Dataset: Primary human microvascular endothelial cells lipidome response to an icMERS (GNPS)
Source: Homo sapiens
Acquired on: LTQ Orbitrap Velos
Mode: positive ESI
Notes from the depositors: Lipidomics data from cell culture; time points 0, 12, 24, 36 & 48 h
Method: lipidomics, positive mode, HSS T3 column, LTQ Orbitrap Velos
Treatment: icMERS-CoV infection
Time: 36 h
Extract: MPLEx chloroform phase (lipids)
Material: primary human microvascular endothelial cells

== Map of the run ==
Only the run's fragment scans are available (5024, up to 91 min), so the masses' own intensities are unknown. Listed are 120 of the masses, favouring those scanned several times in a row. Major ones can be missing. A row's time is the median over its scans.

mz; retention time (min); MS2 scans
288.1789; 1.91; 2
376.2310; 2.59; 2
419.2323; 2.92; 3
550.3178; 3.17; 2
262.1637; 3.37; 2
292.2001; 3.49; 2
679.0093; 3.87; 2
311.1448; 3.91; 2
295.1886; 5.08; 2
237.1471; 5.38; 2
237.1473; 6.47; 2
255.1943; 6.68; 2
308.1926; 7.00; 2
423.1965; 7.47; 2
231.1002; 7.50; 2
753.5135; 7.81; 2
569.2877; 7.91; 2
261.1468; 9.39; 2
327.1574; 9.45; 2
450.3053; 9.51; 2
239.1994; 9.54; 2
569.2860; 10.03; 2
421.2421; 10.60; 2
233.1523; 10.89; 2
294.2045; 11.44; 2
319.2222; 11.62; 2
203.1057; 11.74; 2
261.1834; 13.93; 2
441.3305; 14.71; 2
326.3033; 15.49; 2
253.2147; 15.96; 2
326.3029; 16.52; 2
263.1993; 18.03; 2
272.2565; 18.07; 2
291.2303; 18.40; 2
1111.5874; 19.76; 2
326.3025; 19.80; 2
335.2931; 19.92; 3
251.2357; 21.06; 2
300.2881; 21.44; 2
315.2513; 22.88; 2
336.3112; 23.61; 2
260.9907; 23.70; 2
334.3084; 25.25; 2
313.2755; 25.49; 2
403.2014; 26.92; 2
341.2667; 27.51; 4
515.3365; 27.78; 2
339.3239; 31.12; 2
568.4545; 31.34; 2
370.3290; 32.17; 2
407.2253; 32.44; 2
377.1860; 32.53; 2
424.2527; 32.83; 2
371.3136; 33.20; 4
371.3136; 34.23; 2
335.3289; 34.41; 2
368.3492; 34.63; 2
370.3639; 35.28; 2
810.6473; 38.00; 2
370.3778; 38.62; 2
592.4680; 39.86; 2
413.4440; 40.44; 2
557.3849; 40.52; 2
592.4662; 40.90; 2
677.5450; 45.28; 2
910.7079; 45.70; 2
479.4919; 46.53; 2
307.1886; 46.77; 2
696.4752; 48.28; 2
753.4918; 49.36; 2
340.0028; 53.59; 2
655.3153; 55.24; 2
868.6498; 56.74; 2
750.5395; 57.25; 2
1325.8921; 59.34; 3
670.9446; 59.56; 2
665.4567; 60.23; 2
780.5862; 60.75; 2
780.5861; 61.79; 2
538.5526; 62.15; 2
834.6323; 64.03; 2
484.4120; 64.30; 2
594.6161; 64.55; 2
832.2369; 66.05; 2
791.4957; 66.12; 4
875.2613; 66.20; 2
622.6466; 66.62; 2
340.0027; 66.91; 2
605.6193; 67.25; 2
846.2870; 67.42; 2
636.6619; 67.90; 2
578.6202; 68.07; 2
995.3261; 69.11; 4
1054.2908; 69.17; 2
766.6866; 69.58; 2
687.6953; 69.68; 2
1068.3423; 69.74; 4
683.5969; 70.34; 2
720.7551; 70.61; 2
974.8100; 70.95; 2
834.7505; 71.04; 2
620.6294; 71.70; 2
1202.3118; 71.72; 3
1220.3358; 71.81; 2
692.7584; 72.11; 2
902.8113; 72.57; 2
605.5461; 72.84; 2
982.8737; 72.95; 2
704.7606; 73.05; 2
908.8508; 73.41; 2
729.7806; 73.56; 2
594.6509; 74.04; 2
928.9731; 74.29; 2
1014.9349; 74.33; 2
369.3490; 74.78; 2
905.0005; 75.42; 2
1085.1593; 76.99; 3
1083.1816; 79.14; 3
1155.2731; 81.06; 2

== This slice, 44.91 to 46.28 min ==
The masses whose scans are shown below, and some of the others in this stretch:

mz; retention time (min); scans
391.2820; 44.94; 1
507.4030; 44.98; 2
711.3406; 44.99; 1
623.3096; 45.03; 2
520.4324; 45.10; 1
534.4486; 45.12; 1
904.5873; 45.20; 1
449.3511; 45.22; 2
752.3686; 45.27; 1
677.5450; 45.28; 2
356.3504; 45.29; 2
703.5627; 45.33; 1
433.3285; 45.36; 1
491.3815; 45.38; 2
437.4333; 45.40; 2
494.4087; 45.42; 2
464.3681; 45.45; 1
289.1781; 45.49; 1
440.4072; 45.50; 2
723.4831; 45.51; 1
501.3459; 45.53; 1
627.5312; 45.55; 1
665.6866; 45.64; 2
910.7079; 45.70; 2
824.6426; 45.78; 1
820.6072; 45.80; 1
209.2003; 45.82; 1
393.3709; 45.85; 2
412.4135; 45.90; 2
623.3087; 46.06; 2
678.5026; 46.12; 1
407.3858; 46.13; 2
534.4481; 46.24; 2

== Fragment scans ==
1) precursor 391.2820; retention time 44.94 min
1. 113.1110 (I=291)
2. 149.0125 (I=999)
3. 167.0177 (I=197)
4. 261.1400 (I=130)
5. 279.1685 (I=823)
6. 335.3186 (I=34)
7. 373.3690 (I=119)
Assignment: Composition C24H39O4+; not identified further. A better scan would help confirm this. Much of the strong signal is not assigned to this ion.

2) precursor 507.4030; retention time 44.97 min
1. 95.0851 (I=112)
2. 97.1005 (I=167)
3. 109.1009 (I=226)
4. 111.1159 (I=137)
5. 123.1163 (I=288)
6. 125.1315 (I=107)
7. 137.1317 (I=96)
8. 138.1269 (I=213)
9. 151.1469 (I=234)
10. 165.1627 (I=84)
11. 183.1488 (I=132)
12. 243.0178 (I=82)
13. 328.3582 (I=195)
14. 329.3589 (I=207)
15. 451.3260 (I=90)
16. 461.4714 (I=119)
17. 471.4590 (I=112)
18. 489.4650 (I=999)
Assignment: Low-mass fragments fit 165.1627 C12H21+, 151.1469 C11H19+, 138.1269 C9H16N+, 137.1317 C10H17+, 125.1315 C9H17+, 123.1163 C9H15+, 111.1159 C8H15+, 109.1009 C8H13+, 97.1005 C7H13+, 95.0851 C7H11+.

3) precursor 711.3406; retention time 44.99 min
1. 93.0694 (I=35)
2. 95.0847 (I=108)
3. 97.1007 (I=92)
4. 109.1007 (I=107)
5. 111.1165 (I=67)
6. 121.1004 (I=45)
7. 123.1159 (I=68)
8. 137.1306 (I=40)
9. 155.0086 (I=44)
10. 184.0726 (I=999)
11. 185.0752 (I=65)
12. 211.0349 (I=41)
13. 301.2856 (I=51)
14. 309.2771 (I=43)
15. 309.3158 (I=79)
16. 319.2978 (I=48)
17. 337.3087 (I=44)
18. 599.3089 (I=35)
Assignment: Low-mass fragments fit 123.1159 C9H15+, 111.1165 C8H15+, 109.1007 C8H13+, 97.1007 C7H13+, 95.0847 C7H11+.

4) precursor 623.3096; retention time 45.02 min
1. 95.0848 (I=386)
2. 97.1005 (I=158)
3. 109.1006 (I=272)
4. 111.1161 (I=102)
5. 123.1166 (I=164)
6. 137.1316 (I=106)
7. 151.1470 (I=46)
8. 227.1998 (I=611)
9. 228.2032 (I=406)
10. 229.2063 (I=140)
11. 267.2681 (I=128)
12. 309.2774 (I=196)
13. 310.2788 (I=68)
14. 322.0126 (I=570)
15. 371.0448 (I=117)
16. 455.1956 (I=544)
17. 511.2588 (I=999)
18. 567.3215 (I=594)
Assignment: Low-mass fragments fit 137.1316 C10H17+, 123.1166 C9H15+, 111.1161 C8H15+, 109.1006 C8H13+, 97.1005 C7H13+, 95.0848 C7H11+. Ranked ion formulas (unconfirmed): C26H47N4O13+ 0.10.

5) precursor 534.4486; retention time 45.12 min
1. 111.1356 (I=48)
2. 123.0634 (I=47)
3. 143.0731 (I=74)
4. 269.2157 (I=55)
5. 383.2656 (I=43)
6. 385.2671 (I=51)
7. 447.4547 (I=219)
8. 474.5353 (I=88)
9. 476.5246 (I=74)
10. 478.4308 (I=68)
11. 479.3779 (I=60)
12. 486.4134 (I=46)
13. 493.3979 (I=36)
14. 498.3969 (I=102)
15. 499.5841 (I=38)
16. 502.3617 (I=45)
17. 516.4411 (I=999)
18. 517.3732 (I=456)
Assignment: Composition C33H60NO4+; not identified further.

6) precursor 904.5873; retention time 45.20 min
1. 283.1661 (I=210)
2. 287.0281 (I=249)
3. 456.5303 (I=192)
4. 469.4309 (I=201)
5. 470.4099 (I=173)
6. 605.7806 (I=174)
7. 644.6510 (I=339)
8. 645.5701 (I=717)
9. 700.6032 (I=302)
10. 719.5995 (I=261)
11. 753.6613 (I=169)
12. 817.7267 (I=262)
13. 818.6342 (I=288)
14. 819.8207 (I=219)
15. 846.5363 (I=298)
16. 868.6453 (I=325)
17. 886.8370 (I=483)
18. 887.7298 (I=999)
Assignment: Tentative composition C47H87NO13P+. A better scan would help confirm this. Much of the strong signal is not assigned to this ion.

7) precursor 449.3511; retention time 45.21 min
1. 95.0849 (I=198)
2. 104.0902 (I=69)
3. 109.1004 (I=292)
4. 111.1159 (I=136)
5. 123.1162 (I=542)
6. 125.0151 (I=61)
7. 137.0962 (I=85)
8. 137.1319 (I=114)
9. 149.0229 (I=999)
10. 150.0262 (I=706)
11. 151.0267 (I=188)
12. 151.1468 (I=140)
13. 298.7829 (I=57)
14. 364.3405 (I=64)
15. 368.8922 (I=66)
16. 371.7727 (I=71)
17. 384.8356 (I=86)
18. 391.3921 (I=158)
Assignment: Low-mass fragments fit 151.1468 C11H19+, 137.1319 C10H17+, 123.1162 C9H15+, 111.1159 C8H15+, 109.1004 C8H13+, 95.0849 C7H11+.

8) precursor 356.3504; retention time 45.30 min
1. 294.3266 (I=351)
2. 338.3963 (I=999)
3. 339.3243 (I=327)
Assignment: Composition C22H46NO2+; not identified further. Much of the strong signal is not assigned to this ion.

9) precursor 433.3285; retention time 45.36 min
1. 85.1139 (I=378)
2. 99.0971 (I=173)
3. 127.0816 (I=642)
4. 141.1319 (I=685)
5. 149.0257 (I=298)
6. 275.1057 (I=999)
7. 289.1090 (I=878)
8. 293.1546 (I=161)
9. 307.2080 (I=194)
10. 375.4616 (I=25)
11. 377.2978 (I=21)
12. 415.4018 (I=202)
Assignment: Composition C27H45O4+; not identified further. A better scan would help confirm this. Much of the strong signal is not assigned to this ion.

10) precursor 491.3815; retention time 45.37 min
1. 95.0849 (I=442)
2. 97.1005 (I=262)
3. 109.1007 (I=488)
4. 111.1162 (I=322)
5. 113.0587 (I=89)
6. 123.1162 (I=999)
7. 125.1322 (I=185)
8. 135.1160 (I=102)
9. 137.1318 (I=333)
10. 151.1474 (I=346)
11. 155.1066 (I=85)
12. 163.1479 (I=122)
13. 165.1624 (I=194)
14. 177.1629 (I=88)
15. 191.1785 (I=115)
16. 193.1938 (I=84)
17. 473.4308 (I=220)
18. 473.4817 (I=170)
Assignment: Ranked ion formulas (unconfirmed): C29H51N2O4+ 0.72. Under C29H51N2O4+: assigned ions: 193.1938 C14H25+, 191.1785 C14H23+, 177.1629 C13H21+, 165.1624 C12H21+, 163.1479 C12H19+, 155.1066 C9H15O2+, 151.1474 C11H19+, 137.1318 C10H17+, 135.1160 C10H15+, 125.1322 C9H17+, 123.1162 C9H15+, 113.0587 C6H9O2+, 111.1162 C8H15+, 109.1007 C8H13+, 97.1005 C7H13+, 95.0849 C7H11+.

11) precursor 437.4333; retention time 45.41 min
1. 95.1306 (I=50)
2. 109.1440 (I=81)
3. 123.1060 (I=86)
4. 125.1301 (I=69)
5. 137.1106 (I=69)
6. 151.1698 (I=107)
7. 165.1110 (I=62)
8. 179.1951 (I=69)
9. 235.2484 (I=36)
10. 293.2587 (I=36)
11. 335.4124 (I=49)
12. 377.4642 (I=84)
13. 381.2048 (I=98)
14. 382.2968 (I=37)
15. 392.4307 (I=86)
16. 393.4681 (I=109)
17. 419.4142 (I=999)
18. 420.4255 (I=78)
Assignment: Composition C29H57O2+; not identified further. A better scan would help confirm this. Much of the strong signal is not assigned to this ion.

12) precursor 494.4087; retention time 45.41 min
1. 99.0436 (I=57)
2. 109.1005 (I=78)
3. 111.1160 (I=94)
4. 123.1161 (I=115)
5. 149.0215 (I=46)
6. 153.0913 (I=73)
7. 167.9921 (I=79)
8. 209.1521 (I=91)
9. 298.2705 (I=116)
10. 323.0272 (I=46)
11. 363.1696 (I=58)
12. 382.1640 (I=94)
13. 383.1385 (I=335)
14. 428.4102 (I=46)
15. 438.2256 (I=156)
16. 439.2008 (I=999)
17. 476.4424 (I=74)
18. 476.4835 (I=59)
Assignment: Low-mass fragments fit 123.1161 C9H15+, 111.1160 C8H15+, 109.1005 C8H13+, 99.0436 C5H7O2+.

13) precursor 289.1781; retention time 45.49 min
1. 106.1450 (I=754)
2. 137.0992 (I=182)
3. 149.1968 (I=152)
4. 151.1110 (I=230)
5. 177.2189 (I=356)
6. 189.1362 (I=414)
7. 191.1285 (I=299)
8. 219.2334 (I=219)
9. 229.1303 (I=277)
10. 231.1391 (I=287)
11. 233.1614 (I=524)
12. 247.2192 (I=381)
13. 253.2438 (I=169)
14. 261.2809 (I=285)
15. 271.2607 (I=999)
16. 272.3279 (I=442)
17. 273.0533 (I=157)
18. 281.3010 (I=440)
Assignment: Tentative composition C18H25O3+. Much of the strong signal is not assigned to this ion.

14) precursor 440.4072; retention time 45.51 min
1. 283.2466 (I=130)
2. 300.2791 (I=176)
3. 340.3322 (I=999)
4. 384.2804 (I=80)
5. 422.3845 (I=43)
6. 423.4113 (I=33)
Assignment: Composition C27H54NO3+; not identified further. A better scan would help confirm this. (p = 0.97)

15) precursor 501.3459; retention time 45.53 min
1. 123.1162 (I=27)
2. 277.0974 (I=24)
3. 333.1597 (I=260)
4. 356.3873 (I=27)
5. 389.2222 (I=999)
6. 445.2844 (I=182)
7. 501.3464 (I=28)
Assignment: C31H50O3P+; most likely C31H49O3P as [M+H]+. No structure assigned. (p = 0.97). Likely class: Benzene and substituted derivatives.
Peaks:
  m/z 333.1597 C19H26O3P+
  m/z 389.2222 C23H34O3P+
  m/z 445.2844 C27H42O3P+
  m/z 501.3464 C31H50O3P+ precursor

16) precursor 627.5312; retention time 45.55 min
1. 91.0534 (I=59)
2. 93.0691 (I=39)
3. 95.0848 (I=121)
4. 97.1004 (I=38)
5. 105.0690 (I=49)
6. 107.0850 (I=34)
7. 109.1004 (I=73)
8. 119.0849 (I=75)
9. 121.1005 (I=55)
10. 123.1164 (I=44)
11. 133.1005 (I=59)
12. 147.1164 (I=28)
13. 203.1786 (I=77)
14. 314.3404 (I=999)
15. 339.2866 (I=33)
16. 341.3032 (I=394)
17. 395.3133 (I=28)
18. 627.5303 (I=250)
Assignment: Tentative composition C41H71O4+. Much of the strong signal is not assigned to this ion.

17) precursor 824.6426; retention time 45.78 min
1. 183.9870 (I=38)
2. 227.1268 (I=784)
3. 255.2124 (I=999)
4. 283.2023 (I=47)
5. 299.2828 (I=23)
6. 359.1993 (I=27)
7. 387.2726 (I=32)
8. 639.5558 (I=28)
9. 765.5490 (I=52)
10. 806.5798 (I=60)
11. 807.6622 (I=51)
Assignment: Composition C44H90NO12+; not identified further. A better scan would help confirm this.

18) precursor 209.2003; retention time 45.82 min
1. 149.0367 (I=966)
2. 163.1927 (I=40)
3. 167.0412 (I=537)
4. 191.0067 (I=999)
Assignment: Composition C13H25N2+; not identified further. A better scan would help confirm this. Much of the strong signal is not assigned to this ion.

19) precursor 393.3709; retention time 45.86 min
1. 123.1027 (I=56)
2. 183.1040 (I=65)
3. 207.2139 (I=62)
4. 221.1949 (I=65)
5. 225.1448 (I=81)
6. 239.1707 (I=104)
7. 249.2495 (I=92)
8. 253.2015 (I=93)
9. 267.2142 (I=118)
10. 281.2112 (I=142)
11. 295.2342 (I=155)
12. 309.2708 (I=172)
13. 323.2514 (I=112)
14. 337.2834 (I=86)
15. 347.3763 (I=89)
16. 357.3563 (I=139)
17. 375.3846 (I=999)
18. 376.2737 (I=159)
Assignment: Composition C26H49O2+; not identified further. A better scan would help confirm this. Much of the strong signal is not assigned to this ion.

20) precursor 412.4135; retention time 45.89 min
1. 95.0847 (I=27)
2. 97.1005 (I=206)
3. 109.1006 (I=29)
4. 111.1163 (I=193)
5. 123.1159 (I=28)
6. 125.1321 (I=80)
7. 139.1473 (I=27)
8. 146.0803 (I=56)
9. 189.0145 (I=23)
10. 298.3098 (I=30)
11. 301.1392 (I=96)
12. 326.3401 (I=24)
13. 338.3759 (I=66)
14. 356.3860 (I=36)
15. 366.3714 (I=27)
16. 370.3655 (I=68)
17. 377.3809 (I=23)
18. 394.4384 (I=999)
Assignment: Tentative composition C26H54NO2+. A better scan would help confirm this.

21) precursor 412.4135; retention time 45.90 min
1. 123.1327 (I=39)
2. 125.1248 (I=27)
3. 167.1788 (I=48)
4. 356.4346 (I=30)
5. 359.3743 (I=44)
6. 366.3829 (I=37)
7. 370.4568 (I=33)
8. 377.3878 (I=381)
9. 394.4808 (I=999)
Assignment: Tentative composition C26H54NO2+. Much of the strong signal is not assigned to this ion.

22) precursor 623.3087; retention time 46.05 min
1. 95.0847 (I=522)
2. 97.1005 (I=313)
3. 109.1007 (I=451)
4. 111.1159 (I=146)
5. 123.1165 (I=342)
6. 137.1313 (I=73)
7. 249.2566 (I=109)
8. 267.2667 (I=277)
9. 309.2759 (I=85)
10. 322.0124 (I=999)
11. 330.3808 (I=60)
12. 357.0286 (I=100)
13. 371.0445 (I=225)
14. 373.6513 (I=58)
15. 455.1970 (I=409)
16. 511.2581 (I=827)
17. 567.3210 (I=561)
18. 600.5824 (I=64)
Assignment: Low-mass fragments fit 137.1313 C10H17+, 123.1165 C9H15+, 111.1159 C8H15+, 109.1007 C8H13+, 97.1005 C7H13+, 95.0847 C7H11+.

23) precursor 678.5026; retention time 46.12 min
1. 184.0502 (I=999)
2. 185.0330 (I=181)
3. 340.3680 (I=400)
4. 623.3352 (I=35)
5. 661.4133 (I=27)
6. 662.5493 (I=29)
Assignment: Tentative composition C36H73NO8P+. A better scan would help confirm this. (p = 0.65).
Peaks:
  m/z 184.0502 C12H8O2+•

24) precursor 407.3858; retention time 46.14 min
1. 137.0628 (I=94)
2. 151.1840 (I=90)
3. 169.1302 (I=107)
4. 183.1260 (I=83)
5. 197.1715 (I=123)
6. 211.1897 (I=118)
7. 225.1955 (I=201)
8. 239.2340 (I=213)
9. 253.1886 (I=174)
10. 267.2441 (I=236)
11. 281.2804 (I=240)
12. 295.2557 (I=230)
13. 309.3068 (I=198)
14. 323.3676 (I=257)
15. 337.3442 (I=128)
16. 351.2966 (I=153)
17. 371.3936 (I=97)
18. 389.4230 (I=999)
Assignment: Composition C27H51O2+; not identified further. A better scan would help confirm this. Much of the strong signal is not assigned to this ion.

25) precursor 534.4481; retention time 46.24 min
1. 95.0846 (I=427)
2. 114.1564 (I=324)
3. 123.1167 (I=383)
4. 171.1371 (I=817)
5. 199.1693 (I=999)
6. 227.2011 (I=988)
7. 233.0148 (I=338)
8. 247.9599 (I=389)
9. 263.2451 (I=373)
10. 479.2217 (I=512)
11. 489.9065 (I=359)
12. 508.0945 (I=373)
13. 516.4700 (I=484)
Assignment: Tentative composition C33H60NO4+.

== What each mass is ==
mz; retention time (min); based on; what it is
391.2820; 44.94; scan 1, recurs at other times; probably C24H39O4+ (the spectrum may be mixed) (perhaps background, or a peak's tail)
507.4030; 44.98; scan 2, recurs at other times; unknown (perhaps background, or a peak's tail)
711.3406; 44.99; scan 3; unknown
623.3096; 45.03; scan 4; unknown
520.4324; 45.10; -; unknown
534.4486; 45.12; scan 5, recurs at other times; probably C33H60NO4+ (perhaps background, or a peak's tail)
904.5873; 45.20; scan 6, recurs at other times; tentatively C47H87NO13P+ (the spectrum may be mixed) (perhaps background, or a peak's tail)
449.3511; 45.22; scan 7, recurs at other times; unknown (perhaps background, or a peak's tail)
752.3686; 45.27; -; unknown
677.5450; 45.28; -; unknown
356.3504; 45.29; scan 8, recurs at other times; probably C22H46NO2+ (the spectrum may be mixed) (perhaps background, or a peak's tail)
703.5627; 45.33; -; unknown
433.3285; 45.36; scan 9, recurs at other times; probably C27H45O4+ (the spectrum may be mixed) (perhaps background, or a peak's tail)
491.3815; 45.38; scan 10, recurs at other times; unknown (perhaps background, or a peak's tail)
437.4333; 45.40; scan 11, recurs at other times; probably C29H57O2+ (the spectrum may be mixed) (perhaps background, or a peak's tail)
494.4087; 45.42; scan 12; unknown
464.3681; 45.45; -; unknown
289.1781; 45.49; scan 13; tentatively C18H25O3+ (the spectrum may be mixed)
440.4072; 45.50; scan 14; probably C27H54NO3+
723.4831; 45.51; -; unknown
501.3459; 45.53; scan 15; probably C31H49O3P [M+H]+
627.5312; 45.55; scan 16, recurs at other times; tentatively C41H71O4+ (the spectrum may be mixed) (perhaps background, or a peak's tail)
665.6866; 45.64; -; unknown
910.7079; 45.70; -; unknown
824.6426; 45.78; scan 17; probably C44H90NO12+
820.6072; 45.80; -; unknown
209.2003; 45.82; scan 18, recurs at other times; probably C13H25N2+ (the spectrum may be mixed) (perhaps background, or a peak's tail)
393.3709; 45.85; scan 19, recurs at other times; probably C26H49O2+ (the spectrum may be mixed) (perhaps background, or a peak's tail)
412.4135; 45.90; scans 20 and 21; tentatively C26H54NO2+
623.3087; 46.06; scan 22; unknown
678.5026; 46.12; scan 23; tentatively C36H73NO8P+
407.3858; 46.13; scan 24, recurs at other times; probably C27H51O2+ (the spectrum may be mixed) (perhaps background, or a peak's tail)
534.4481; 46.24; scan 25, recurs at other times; tentatively C33H60NO4+ (perhaps background, or a peak's tail)